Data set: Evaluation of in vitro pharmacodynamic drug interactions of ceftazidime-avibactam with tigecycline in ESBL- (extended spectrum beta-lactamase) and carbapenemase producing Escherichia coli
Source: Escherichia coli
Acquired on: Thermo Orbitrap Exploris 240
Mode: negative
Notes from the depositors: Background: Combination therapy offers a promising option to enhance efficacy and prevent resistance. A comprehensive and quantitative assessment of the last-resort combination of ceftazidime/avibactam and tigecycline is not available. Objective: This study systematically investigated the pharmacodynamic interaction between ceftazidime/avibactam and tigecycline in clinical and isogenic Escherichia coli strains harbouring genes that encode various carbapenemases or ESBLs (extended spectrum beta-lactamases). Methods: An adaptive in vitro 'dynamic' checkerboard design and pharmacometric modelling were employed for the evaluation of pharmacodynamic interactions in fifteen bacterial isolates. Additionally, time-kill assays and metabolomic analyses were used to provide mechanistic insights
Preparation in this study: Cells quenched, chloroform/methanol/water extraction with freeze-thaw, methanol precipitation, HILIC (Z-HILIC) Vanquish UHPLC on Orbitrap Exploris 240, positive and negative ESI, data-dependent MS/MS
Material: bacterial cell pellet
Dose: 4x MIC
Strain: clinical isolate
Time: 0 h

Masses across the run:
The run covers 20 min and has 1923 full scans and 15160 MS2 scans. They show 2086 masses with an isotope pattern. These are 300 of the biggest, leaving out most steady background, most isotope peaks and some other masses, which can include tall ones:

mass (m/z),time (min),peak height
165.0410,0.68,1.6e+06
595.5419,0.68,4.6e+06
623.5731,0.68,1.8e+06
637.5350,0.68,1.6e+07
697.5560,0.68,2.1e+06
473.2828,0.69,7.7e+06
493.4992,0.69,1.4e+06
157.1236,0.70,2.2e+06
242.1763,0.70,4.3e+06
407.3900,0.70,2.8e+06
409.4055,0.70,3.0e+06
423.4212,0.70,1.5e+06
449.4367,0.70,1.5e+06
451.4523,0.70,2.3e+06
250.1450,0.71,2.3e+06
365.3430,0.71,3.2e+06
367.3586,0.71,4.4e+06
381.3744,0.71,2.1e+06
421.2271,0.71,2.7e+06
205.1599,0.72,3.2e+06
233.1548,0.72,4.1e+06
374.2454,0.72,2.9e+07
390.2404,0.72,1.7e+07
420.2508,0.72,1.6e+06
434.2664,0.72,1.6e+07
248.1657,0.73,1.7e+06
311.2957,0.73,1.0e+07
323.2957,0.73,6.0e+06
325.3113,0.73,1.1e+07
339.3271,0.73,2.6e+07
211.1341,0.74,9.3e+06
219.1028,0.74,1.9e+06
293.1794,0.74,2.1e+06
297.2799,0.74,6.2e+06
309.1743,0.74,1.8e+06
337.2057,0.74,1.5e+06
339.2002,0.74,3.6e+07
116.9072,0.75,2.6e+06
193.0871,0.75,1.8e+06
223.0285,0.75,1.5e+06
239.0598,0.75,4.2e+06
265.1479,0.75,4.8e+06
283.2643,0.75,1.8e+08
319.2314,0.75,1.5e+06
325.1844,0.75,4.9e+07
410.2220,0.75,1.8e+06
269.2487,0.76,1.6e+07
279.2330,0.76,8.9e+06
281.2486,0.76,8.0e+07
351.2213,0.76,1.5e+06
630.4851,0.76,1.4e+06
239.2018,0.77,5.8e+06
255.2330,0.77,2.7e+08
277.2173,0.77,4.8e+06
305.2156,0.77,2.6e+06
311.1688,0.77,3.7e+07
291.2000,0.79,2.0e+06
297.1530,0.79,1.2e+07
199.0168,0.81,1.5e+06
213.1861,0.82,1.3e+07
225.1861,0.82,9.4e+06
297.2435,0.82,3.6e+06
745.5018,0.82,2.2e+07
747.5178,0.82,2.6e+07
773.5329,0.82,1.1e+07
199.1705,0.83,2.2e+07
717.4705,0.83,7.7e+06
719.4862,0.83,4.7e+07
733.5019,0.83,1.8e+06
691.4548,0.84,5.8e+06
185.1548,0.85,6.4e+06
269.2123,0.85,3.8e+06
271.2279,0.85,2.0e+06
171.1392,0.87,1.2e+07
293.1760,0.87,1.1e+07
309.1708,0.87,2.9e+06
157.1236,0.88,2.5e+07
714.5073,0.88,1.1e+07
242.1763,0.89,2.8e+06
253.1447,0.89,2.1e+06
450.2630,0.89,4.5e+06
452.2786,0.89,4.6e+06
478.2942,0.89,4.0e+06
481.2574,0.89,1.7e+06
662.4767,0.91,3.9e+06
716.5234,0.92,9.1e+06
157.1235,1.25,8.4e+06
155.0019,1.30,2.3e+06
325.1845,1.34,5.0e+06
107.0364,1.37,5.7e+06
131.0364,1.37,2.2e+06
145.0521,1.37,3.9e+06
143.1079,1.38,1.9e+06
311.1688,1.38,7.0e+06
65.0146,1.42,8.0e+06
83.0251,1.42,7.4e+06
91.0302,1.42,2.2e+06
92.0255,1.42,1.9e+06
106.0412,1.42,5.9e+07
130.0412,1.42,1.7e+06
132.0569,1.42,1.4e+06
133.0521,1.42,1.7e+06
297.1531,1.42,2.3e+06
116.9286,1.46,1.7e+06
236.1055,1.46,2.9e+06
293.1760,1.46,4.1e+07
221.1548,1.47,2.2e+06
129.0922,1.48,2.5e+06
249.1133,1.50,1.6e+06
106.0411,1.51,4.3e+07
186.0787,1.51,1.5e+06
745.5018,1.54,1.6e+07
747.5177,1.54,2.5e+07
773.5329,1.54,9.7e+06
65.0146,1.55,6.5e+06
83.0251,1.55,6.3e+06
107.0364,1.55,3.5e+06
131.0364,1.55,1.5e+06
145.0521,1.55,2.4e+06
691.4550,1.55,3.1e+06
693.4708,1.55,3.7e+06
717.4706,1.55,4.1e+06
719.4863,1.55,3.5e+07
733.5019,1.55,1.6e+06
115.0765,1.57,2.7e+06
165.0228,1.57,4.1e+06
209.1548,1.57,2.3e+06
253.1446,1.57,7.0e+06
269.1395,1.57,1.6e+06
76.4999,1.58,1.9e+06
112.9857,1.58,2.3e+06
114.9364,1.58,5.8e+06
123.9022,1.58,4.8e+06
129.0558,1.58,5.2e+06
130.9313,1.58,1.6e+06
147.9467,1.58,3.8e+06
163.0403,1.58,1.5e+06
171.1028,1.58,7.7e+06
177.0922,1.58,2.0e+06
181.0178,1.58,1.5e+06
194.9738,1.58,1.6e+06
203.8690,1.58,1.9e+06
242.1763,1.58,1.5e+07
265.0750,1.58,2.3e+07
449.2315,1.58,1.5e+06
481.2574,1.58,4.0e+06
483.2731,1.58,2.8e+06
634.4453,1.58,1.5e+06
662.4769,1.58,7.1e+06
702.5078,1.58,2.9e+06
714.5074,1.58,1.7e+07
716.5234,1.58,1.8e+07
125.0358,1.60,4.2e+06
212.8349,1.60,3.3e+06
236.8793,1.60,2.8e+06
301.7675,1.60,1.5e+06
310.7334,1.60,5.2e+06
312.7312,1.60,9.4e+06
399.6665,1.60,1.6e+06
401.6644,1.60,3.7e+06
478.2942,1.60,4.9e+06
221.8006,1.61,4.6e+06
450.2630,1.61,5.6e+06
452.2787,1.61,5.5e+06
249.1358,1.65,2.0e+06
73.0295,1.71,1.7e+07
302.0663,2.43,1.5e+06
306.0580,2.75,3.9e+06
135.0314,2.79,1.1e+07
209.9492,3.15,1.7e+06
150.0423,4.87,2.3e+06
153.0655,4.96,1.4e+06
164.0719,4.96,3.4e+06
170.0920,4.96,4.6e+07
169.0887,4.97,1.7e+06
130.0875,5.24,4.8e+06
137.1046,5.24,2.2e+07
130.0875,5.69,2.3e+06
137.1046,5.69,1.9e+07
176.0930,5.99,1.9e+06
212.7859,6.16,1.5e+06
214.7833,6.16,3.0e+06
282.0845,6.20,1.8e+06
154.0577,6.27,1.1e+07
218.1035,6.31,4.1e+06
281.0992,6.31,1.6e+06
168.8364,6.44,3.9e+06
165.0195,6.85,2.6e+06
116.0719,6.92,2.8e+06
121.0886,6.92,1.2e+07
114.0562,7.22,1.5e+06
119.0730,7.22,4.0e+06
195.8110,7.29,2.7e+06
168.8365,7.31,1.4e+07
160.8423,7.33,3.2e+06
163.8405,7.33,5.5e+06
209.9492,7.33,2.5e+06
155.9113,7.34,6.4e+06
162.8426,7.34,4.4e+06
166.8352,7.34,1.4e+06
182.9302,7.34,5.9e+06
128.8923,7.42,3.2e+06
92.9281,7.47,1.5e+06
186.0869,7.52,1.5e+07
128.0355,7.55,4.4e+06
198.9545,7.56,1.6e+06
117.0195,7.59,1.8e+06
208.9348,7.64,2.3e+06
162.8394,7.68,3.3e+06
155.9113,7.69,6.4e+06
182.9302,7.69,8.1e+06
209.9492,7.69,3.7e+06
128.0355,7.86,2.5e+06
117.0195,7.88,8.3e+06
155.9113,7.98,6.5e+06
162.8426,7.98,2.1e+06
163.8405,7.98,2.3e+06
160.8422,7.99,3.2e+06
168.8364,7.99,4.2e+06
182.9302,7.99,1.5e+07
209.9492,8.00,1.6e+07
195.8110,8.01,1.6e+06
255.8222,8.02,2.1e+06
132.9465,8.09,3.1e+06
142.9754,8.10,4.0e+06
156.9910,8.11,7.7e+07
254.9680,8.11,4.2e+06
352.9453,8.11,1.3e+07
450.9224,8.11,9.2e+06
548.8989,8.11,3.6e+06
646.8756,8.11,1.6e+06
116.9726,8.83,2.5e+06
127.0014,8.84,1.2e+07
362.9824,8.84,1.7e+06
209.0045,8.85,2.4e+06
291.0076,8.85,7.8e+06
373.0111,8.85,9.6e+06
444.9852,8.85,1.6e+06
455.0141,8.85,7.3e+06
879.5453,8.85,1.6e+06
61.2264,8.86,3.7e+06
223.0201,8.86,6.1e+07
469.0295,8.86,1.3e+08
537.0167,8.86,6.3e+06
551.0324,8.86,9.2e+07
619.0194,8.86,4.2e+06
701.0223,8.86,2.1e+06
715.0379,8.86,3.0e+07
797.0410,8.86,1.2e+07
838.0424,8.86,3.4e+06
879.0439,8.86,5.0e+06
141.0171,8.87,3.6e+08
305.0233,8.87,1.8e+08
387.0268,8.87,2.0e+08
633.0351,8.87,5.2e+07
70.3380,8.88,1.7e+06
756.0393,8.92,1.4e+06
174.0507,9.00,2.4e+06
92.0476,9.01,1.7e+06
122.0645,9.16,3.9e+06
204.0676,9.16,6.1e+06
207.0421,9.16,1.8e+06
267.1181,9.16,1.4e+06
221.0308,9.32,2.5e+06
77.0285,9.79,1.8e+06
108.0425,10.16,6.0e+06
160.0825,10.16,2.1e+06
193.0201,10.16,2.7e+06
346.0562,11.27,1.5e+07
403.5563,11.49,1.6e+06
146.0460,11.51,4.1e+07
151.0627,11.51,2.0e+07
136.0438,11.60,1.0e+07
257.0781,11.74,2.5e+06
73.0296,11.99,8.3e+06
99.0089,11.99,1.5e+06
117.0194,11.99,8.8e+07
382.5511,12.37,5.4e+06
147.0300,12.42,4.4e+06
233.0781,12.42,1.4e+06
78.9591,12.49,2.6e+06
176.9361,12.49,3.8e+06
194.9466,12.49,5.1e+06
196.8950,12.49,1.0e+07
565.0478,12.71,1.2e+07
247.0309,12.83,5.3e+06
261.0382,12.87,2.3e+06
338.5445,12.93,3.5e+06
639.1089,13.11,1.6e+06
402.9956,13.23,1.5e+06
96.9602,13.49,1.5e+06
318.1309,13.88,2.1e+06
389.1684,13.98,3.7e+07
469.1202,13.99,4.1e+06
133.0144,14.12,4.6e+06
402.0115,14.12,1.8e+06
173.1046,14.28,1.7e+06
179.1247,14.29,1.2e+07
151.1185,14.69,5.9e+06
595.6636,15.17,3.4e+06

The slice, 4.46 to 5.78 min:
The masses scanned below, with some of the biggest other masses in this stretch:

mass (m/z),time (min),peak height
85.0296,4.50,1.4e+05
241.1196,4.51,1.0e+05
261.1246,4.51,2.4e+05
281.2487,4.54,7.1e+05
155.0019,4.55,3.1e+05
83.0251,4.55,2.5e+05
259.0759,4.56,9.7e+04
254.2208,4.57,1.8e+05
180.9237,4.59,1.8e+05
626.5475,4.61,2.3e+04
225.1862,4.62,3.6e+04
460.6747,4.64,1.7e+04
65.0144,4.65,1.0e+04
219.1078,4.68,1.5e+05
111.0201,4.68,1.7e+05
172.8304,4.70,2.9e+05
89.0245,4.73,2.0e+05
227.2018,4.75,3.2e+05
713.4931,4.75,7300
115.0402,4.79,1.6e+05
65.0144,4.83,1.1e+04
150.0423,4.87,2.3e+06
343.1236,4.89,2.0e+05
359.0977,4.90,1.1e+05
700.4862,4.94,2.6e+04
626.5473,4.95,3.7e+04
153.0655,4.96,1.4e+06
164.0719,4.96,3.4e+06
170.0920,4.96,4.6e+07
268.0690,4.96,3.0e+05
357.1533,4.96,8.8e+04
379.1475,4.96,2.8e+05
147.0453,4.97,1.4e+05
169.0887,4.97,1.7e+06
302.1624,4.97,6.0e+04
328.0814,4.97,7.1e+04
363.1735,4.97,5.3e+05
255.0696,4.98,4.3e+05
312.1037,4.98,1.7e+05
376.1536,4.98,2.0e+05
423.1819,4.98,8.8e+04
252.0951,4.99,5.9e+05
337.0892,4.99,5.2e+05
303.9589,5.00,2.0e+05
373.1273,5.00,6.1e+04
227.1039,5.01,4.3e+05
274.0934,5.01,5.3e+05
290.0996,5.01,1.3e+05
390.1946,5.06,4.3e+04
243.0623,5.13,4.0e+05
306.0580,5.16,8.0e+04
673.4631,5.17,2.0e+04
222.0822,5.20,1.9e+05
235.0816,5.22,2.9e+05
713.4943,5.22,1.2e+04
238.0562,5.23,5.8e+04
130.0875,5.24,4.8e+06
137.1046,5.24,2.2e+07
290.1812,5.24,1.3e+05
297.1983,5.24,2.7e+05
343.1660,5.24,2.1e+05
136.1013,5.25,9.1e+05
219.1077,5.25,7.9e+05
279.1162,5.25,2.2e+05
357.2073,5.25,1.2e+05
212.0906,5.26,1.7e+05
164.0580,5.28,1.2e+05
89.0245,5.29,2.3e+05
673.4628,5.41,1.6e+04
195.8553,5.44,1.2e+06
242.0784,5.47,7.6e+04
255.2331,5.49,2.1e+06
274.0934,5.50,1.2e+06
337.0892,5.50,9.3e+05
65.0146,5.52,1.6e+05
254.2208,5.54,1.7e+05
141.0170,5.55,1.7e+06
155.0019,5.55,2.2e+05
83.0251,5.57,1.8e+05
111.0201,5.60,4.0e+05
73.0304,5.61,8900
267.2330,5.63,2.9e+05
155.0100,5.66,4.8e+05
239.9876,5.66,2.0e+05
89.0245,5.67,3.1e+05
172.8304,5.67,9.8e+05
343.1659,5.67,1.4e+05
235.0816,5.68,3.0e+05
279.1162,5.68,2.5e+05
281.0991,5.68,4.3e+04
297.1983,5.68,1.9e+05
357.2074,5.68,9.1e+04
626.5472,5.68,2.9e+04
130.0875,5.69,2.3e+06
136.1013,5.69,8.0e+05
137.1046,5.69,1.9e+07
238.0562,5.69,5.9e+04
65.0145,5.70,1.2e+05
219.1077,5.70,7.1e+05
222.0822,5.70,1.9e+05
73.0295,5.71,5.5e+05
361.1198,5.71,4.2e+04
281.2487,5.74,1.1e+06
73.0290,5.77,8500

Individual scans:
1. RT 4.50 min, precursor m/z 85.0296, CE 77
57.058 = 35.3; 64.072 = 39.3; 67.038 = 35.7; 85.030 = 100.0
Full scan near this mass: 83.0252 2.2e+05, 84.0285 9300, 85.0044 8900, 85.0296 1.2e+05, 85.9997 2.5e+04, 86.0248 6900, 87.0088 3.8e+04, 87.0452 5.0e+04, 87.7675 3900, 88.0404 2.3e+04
Composition C4H5O2-; not identified further. Much of the strong signal is not assigned to this ion.

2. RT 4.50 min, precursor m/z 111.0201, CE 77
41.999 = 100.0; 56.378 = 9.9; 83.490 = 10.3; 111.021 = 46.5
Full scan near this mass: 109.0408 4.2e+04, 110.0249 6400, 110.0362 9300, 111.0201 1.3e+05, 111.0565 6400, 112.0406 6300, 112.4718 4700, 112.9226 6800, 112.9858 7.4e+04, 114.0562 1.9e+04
Composition C4H3N2O2-; not identified further. This scan alone may not settle the call.

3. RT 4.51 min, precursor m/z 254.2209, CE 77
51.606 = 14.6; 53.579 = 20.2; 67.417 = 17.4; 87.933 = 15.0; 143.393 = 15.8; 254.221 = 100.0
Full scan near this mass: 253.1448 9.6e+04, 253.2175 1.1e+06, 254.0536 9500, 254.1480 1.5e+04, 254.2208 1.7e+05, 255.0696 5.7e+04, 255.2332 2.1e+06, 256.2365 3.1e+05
Tentative composition C16H29O2-. What was isolated is the M+1 isotope of that ion.

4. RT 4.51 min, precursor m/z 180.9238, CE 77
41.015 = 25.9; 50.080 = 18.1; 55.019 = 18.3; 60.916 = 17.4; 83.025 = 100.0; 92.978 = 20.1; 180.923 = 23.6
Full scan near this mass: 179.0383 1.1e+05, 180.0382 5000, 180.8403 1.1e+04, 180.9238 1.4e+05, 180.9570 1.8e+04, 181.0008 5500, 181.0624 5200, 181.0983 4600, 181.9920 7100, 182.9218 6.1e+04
No confident match or formula.

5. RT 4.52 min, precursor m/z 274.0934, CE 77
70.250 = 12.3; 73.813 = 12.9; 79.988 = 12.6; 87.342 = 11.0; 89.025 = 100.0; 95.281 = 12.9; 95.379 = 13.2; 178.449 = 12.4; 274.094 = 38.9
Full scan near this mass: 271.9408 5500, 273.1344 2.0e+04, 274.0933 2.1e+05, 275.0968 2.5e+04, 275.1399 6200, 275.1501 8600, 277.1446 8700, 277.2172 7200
C11H16NO7-; most likely C11H17NO7 as [M-H]-. No structure assigned. This scan alone may not settle the call.
Possible structures for C11H17NO7 [M-H]- (probability):
  CC(O)=NC1C2OCC(O2)C(O)C1OC(C)C(=O)O, p=39%
  CC(=O)NC1C2COC(O2)C(O)C1OC(C)C(=O)O, p=7%
  none of these, p=54%

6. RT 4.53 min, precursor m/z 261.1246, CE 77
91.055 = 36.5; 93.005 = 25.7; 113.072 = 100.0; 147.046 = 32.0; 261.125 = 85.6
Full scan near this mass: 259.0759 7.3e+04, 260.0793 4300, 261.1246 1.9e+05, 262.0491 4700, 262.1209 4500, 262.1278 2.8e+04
Composition C14H17N2O3-; not identified further.

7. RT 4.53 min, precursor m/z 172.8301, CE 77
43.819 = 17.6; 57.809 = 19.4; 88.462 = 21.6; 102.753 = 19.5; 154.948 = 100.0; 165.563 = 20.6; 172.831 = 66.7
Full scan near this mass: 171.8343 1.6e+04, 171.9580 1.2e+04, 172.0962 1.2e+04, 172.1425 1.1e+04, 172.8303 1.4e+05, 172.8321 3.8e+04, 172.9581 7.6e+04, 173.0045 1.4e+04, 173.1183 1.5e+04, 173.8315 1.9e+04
Reads as inorganic or metal-containing ion. This scan alone may not settle the call. The spectrum may be mixed.

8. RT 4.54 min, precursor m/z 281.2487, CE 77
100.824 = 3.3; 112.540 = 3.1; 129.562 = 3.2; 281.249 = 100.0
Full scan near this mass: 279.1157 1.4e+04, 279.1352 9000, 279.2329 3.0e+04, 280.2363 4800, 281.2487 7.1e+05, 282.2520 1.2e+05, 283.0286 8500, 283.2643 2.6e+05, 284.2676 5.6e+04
Composition C18H33O2-; not identified further. This scan alone may not settle the call.

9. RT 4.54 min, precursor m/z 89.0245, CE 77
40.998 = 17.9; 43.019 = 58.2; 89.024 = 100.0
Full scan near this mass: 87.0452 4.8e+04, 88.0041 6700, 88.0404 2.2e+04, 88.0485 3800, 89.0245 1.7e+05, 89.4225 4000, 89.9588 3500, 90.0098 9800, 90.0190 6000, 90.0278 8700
Precursor loses CH2O2 to 43.019. Composition C3H5O3-; not identified further. This scan alone may not settle the call.

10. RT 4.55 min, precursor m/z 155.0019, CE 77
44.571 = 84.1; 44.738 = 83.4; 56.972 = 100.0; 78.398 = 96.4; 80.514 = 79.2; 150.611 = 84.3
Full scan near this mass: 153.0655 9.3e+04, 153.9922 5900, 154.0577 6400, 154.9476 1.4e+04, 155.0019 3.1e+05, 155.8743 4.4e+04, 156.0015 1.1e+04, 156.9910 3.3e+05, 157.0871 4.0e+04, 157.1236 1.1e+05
Tentative composition C3H7O5S-. This scan alone may not settle the call. Much of the strong signal is not assigned to this ion.

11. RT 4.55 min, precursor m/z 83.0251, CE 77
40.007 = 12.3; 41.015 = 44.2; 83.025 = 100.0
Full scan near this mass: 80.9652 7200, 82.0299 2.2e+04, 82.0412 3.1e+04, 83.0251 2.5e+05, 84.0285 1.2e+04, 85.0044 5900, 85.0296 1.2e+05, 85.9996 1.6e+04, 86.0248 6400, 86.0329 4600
Precursor loses C2H2O to 41.015. C3H3N2O-; most likely C3H4N2O as [M-H]-. No structure assigned.
Possible structures for C3H4N2O [M-H]- (probability):
  N-cyanoacetamide, CC(=O)NC#N, p=45%
  none of these, p=55%

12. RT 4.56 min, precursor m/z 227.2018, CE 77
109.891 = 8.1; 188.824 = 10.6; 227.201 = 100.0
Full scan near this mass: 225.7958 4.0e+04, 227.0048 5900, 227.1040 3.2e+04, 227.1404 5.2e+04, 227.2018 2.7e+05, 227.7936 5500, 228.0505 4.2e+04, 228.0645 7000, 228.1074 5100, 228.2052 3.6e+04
Composition C14H27O2-; not identified further. This scan alone may not settle the call.

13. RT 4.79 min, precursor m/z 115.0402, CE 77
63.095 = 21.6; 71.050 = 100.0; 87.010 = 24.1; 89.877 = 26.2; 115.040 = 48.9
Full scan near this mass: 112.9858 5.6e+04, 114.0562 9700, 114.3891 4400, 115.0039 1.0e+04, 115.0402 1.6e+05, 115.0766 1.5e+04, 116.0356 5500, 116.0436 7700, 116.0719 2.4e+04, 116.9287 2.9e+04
C5H7O3-; most likely C5H8O3 as [M-H]-. No structure assigned.
Possible structures for C5H8O3 [M-H]- (probability):
  3-Oxopentanoic acid, CCC(=O)CC(=O)O, p=28%
  4-hydroxypent-2-enoic acid, CC(O)C=CC(=O)O, p=8%
  Ethyl pyruvate, CCOC(=O)C(C)=O, p=7%
  alpha-Ketoisovaleric acid, CC(C)C(=O)C(=O)O, p=6%
  none of these, p=51%

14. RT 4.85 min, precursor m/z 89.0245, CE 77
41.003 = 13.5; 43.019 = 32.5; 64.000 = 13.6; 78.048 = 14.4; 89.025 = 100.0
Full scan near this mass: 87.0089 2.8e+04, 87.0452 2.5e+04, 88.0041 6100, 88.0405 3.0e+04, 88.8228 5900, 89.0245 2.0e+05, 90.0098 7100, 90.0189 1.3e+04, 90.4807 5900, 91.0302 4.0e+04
Composition C3H5O3-; not identified further. Possibly formed in the source.

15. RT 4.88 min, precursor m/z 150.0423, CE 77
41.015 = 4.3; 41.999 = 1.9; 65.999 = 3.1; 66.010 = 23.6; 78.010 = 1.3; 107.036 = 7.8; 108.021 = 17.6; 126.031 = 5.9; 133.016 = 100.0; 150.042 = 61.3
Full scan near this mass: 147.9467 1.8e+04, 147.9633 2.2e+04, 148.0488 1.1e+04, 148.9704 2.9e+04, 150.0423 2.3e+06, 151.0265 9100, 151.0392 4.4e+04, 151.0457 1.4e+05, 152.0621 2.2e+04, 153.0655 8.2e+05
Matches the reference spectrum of guanine. Formula C5H5N5O, ion [M-H]-, structure Nc1nc(=O)c2[nH]cnc2[nH]1.

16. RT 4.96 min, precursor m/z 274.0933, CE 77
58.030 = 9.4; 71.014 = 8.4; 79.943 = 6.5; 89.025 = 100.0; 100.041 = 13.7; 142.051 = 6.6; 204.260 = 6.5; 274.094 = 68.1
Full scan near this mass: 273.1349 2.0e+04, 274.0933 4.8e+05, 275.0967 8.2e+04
C11H16NO7-; most likely C11H17NO7 as [M-H]-. No structure assigned.
Possible structures for C11H17NO7 [M-H]- (probability):
  CC(O)=NC1C2OCC(O2)C(O)C1OC(C)C(=O)O, p=43%
  CC(=O)NC1C2COC(O2)C(O)C1OC(C)C(=O)O, p=6%
  none of these, p=51%

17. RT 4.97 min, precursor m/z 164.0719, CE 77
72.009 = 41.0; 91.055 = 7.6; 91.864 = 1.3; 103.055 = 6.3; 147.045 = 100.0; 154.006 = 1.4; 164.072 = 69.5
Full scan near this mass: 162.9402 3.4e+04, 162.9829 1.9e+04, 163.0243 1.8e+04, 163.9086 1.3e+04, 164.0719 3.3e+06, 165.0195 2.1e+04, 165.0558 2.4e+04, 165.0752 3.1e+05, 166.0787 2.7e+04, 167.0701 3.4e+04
C9H11NO2, seen as [M-H]-; assigned to Phenylalanine, NC(Cc1ccccc1)C(=O)O. Class: Carboxylic acids and derivatives.
Possible structures for C9H11NO2 [M-H]- (probability):
  Phenylalanine, NC(Cc1ccccc1)C(=O)O, p=97%
  none of these, p=3%

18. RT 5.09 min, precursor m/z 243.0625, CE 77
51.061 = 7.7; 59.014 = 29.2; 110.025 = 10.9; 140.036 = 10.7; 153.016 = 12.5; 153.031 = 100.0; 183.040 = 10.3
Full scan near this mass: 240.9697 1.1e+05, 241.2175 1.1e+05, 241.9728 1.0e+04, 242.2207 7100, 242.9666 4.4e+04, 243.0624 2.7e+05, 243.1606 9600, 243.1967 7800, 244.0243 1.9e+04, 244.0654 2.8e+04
Composition C9H11N2O6-; not identified further.

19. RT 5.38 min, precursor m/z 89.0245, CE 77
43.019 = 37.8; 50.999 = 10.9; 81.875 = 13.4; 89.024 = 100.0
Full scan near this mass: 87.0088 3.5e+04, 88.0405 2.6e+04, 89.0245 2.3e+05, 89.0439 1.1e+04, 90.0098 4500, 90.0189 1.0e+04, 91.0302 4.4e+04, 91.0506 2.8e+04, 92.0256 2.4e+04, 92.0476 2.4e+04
Composition C3H5O3-; not identified further.

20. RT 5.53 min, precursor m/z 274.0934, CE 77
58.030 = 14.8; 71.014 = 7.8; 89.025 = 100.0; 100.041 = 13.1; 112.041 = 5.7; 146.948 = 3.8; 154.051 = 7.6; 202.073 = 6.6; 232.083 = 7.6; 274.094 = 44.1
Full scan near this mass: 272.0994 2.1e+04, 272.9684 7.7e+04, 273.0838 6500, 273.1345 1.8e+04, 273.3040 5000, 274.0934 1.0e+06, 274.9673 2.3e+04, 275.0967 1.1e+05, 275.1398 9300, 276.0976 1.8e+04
C11H16NO7-; most likely C11H17NO7 as [M-H]-. No structure assigned.
Possible structures for C11H17NO7 [M-H]- (probability):
  CC(O)=NC1C2OCC(O2)C(O)C1OC(C)C(=O)O, p=43%
  CC(=O)NC1C2COC(O2)C(O)C1OC(C)C(=O)O, p=6%
  none of these, p=51%

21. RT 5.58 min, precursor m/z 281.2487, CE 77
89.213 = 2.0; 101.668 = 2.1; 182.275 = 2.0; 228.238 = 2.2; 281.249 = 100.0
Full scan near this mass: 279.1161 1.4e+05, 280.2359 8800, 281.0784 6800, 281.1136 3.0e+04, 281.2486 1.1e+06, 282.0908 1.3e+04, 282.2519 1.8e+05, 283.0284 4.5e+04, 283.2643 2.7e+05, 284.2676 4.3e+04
Composition C18H33O2-; not identified further. This scan alone may not settle the call.

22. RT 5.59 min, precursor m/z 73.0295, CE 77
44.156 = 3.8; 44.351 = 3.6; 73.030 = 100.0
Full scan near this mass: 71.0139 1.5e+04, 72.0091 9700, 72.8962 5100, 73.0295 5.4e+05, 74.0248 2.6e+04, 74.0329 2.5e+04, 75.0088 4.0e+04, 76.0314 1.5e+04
Composition C3H5O2-; not identified further. This scan alone may not settle the call.

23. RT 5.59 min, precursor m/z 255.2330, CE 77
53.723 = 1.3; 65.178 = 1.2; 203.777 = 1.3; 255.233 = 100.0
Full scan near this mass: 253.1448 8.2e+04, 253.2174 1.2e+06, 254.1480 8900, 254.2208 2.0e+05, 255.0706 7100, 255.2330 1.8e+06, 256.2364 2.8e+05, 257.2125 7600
Composition C16H31O2-; not identified further. This scan alone may not settle the call.

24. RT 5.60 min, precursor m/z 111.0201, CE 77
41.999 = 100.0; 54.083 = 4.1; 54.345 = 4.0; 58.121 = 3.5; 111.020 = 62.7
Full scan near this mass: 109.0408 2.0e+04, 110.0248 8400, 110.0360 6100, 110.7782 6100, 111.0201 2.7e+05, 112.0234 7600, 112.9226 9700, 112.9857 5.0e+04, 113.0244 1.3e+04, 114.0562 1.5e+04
Composition C4H3N2O2-; not identified further. This scan alone may not settle the call.

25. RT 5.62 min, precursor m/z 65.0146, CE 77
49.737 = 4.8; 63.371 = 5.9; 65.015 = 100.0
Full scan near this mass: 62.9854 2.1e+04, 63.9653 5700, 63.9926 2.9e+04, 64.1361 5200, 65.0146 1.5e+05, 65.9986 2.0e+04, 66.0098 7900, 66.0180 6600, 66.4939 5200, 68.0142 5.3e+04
Composition C3HN2-; not identified further. This scan alone may not settle the call.

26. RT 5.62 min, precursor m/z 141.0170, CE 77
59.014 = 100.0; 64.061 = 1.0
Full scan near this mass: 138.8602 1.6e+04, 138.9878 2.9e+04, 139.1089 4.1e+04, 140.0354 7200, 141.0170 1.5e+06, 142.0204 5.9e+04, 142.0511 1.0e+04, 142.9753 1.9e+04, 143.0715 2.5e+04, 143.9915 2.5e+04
Tentative composition C4H6NaO4-. Another ion of the same compound would help confirm this.

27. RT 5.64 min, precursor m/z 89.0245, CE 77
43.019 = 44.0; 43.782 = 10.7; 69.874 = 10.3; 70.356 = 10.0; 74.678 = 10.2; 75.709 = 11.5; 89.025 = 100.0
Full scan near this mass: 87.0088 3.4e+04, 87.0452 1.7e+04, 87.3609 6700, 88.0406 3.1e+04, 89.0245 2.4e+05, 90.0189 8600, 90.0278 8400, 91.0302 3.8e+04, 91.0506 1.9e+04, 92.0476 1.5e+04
Precursor loses CH2O2 to 43.019. Composition C3H5O3-; not identified further. This scan alone may not settle the call.

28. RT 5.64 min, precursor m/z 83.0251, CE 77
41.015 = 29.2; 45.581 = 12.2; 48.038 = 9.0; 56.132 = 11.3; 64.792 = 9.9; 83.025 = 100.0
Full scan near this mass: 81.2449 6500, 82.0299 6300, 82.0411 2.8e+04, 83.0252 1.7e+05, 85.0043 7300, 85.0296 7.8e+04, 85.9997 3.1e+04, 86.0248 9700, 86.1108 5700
Precursor loses C2H2O to 41.015. Composition C3H3N2O-; not identified further. This scan alone may not settle the call.

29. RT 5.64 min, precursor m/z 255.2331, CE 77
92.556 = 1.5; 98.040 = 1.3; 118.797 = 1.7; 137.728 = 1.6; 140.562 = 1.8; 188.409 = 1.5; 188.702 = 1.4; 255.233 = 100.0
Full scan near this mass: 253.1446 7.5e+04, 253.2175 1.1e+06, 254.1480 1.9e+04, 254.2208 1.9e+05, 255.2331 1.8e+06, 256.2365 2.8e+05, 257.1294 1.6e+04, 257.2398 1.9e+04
Tentative composition C16H31O2-. This scan alone may not settle the call.

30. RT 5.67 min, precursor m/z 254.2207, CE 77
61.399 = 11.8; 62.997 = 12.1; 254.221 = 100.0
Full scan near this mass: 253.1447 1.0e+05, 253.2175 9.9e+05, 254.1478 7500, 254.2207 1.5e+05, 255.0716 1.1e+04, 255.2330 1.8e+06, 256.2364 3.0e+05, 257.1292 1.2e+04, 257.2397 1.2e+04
Composition C16H29O2-; not identified further. What was isolated is the M+1 isotope of that ion.

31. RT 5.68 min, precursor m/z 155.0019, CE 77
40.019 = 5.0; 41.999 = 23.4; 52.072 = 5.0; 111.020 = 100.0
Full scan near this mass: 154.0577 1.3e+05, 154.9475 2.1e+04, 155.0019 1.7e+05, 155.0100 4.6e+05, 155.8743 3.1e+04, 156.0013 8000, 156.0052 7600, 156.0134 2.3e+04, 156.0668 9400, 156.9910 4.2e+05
Tentative composition C3H7O5S-. Another ion of the same compound would help confirm this. Much of the strong signal is not assigned to this ion. The spectrum may be mixed.

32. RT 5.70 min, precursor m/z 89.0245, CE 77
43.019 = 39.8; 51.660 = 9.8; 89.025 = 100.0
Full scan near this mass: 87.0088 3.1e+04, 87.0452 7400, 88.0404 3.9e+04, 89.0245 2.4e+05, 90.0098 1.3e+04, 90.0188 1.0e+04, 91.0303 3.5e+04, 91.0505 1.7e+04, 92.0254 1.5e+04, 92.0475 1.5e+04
Precursor loses CH2O2 to 43.019. Composition C3H5O3-; not identified further. This scan alone may not settle the call.

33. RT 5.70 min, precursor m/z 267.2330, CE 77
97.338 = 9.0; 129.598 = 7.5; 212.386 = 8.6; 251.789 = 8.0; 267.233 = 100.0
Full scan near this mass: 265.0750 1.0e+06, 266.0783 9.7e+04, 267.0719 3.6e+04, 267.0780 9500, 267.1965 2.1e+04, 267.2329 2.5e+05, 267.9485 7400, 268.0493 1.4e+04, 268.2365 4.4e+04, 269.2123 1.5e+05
Tentative composition C17H31O2-. This scan alone may not settle the call.

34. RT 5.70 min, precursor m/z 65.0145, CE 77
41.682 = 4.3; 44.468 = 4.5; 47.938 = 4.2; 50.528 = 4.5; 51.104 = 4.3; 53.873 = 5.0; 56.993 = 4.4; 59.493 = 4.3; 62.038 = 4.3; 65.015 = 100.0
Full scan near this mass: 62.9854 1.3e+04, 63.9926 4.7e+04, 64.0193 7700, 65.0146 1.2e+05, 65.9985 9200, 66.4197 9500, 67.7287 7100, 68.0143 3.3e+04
C3HN2-; most likely C3H2N2 as [M-H]-. No structure assigned.

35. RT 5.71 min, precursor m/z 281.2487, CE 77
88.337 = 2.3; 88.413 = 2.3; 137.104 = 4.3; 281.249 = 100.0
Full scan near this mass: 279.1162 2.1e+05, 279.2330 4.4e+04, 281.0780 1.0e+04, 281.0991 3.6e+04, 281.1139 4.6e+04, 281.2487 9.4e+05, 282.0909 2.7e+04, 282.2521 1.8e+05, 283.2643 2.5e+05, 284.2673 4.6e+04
Composition C18H33O2-; not identified further. This scan alone may not settle the call.

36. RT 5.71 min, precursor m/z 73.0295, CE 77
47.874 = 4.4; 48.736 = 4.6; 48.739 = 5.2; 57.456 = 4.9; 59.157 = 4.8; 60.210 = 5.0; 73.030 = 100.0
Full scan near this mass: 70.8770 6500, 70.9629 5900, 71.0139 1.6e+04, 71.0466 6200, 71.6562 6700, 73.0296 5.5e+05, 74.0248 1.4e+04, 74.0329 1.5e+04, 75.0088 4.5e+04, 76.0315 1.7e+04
Tentative composition C3H5O2-. This scan alone may not settle the call.

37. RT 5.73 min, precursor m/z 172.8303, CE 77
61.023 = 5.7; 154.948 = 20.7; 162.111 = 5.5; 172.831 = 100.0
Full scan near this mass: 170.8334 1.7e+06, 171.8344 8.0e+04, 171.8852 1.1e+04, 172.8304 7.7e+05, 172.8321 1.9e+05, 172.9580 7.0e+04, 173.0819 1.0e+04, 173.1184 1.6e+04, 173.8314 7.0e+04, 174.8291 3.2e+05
Reads as inorganic or metal-containing ion. This scan alone may not settle the call.

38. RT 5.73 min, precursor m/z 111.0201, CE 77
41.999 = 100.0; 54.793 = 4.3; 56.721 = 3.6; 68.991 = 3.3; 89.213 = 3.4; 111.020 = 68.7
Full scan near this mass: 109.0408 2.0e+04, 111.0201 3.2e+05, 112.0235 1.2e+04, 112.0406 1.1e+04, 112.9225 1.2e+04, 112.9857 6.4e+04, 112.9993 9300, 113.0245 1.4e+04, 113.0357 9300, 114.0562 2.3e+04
Composition C4H3N2O2-; not identified further. This scan alone may not settle the call.

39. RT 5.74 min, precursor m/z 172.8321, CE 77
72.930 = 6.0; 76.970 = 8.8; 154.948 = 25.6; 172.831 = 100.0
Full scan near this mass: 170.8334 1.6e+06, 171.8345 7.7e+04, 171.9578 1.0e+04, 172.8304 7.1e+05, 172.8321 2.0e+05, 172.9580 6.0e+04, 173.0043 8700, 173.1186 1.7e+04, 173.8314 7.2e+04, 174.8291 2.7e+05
Reads as inorganic or metal-containing ion. This scan alone may not settle the call.

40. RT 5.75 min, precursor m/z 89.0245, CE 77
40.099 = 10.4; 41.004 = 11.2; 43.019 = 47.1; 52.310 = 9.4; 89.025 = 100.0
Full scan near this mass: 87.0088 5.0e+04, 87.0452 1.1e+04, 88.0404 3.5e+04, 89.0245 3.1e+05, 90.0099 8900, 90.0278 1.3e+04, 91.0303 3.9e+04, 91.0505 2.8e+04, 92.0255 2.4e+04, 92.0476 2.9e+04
Precursor loses CH2O2 to 43.019. Composition C3H5O3-; not identified further.

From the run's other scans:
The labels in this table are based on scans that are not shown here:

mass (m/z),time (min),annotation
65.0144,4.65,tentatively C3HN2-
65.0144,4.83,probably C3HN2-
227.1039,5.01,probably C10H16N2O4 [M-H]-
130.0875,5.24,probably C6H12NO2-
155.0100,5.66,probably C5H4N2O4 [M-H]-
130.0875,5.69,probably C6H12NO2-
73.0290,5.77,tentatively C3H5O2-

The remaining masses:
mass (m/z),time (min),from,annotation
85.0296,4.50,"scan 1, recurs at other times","probably C4H5O2- (the spectrum may be mixed) (perhaps background, or a peak's tail)"
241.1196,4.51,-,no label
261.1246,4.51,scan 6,C14H17N2O3-
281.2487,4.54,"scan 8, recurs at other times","probably C18H33O2- (perhaps background, or a peak's tail)"
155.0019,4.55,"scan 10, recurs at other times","tentatively C3H7O5S- (the spectrum may be mixed) (perhaps background, or a peak's tail)"
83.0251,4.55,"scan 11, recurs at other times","probably C3H4N2O [M-H]- (perhaps background, or a peak's tail)"
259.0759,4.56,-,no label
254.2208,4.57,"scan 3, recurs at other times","perhaps an isotope peak of C16H29O2- (perhaps background, or a peak's tail)"
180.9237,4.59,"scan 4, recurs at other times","no label (perhaps background, or a peak's tail)"
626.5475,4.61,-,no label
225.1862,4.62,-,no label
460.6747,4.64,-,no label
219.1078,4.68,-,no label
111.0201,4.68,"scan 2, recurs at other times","probably C4H3N2O2- (perhaps background, or a peak's tail)"
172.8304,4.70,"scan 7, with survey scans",probably an isotope peak of 170.8334
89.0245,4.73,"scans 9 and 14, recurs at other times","probably C3H5O3- (perhaps background, or a peak's tail)"
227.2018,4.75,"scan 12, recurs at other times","probably C14H27O2- (perhaps background, or a peak's tail)"
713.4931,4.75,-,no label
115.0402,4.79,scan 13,probably C5H8O3 [M-H]-
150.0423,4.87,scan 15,"putatively guanine, C5H5N5O [M-H]-"
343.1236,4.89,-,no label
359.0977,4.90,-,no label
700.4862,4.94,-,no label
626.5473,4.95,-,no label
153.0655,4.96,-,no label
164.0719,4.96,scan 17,"Phenylalanine, C9H11NO2 [M-H]-"
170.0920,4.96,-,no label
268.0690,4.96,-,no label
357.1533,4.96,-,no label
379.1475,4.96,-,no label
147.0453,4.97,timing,probably an in-source fragment of the molecule that gives 164.0719 (Phenylalanine)
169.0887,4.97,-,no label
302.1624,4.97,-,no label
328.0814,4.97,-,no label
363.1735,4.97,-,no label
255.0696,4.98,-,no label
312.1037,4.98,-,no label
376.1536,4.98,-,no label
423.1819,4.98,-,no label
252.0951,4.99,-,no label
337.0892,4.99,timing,probably [M+NO3]- of the molecule that gives 274.0934 (C11H17NO7)
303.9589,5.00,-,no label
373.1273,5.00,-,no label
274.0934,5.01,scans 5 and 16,probably C11H17NO7 [M-H]-
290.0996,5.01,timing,probably [M+NO3]- of the molecule that gives 227.1039 (C10H16N2O4)
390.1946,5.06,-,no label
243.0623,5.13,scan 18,C9H11N2O6-
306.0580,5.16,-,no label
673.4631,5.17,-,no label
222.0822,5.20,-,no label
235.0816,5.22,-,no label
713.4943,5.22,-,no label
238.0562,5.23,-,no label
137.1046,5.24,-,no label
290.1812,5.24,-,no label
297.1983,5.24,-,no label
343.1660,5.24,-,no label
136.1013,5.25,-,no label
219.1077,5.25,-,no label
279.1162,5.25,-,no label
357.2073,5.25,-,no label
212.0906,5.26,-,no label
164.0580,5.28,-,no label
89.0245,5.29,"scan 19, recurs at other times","C3H5O3- (perhaps background, or a peak's tail)"
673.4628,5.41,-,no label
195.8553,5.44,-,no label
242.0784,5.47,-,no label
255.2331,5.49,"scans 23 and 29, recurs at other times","probably C16H31O2- (perhaps background, or a peak's tail)"
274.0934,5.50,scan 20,probably C11H17NO7 [M-H]-
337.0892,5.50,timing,probably [M+NO3]- of the molecule that gives 274.0934 (C11H17NO7)
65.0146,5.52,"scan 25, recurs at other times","probably C3HN2- (perhaps background, or a peak's tail)"
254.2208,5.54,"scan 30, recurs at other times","perhaps an isotope peak of C16H29O2- (perhaps background, or a peak's tail)"
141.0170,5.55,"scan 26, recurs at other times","tentatively C4H6NaO4- (perhaps background, or a peak's tail)"
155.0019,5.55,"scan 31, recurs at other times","tentatively C3H7O5S- (the spectrum may be mixed) (perhaps background, or a peak's tail)"
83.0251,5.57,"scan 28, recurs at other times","probably C3H3N2O- (perhaps background, or a peak's tail)"
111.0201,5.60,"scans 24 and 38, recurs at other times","probably C4H3N2O2- (perhaps background, or a peak's tail)"
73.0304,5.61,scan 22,probably C3H5O2-
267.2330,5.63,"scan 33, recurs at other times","tentatively C17H31O2- (perhaps background, or a peak's tail)"
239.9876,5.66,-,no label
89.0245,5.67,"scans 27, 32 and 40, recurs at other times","probably C3H5O3- (perhaps background, or a peak's tail)"
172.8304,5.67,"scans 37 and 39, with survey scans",probably an isotope peak of 170.8334
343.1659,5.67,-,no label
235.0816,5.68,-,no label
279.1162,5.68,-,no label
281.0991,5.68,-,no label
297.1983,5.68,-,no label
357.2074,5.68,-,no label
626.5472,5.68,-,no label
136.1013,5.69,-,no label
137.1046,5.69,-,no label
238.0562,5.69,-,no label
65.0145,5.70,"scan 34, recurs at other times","probably C3H2N2 [M-H]- (perhaps background, or a peak's tail)"
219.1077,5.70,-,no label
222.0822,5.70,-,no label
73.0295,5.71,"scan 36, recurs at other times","tentatively C3H5O2- (perhaps background, or a peak's tail)"
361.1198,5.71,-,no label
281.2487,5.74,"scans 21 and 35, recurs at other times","probably C18H33O2- (perhaps background, or a peak's tail)"

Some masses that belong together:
- At 4.96 min, 2 masses probably come from one molecule, Phenylalanine (C9H11NO2): 164.0719 [M-H]- and 147.0453 fragment.
- At 5.01 min, 2 masses probably come from one molecule, C11H17NO7: 274.0934 [M-H]- and 337.0892 [M+NO3]-.
- At 5.01 min, 2 masses probably come from one molecule, C10H16N2O4: 227.1039 [M-H]- and 290.0996 [M+NO3]-.
- At 5.50 min, 2 masses probably come from one molecule, C11H17NO7: 274.0934 [M-H]- and 337.0892 [M+NO3]-.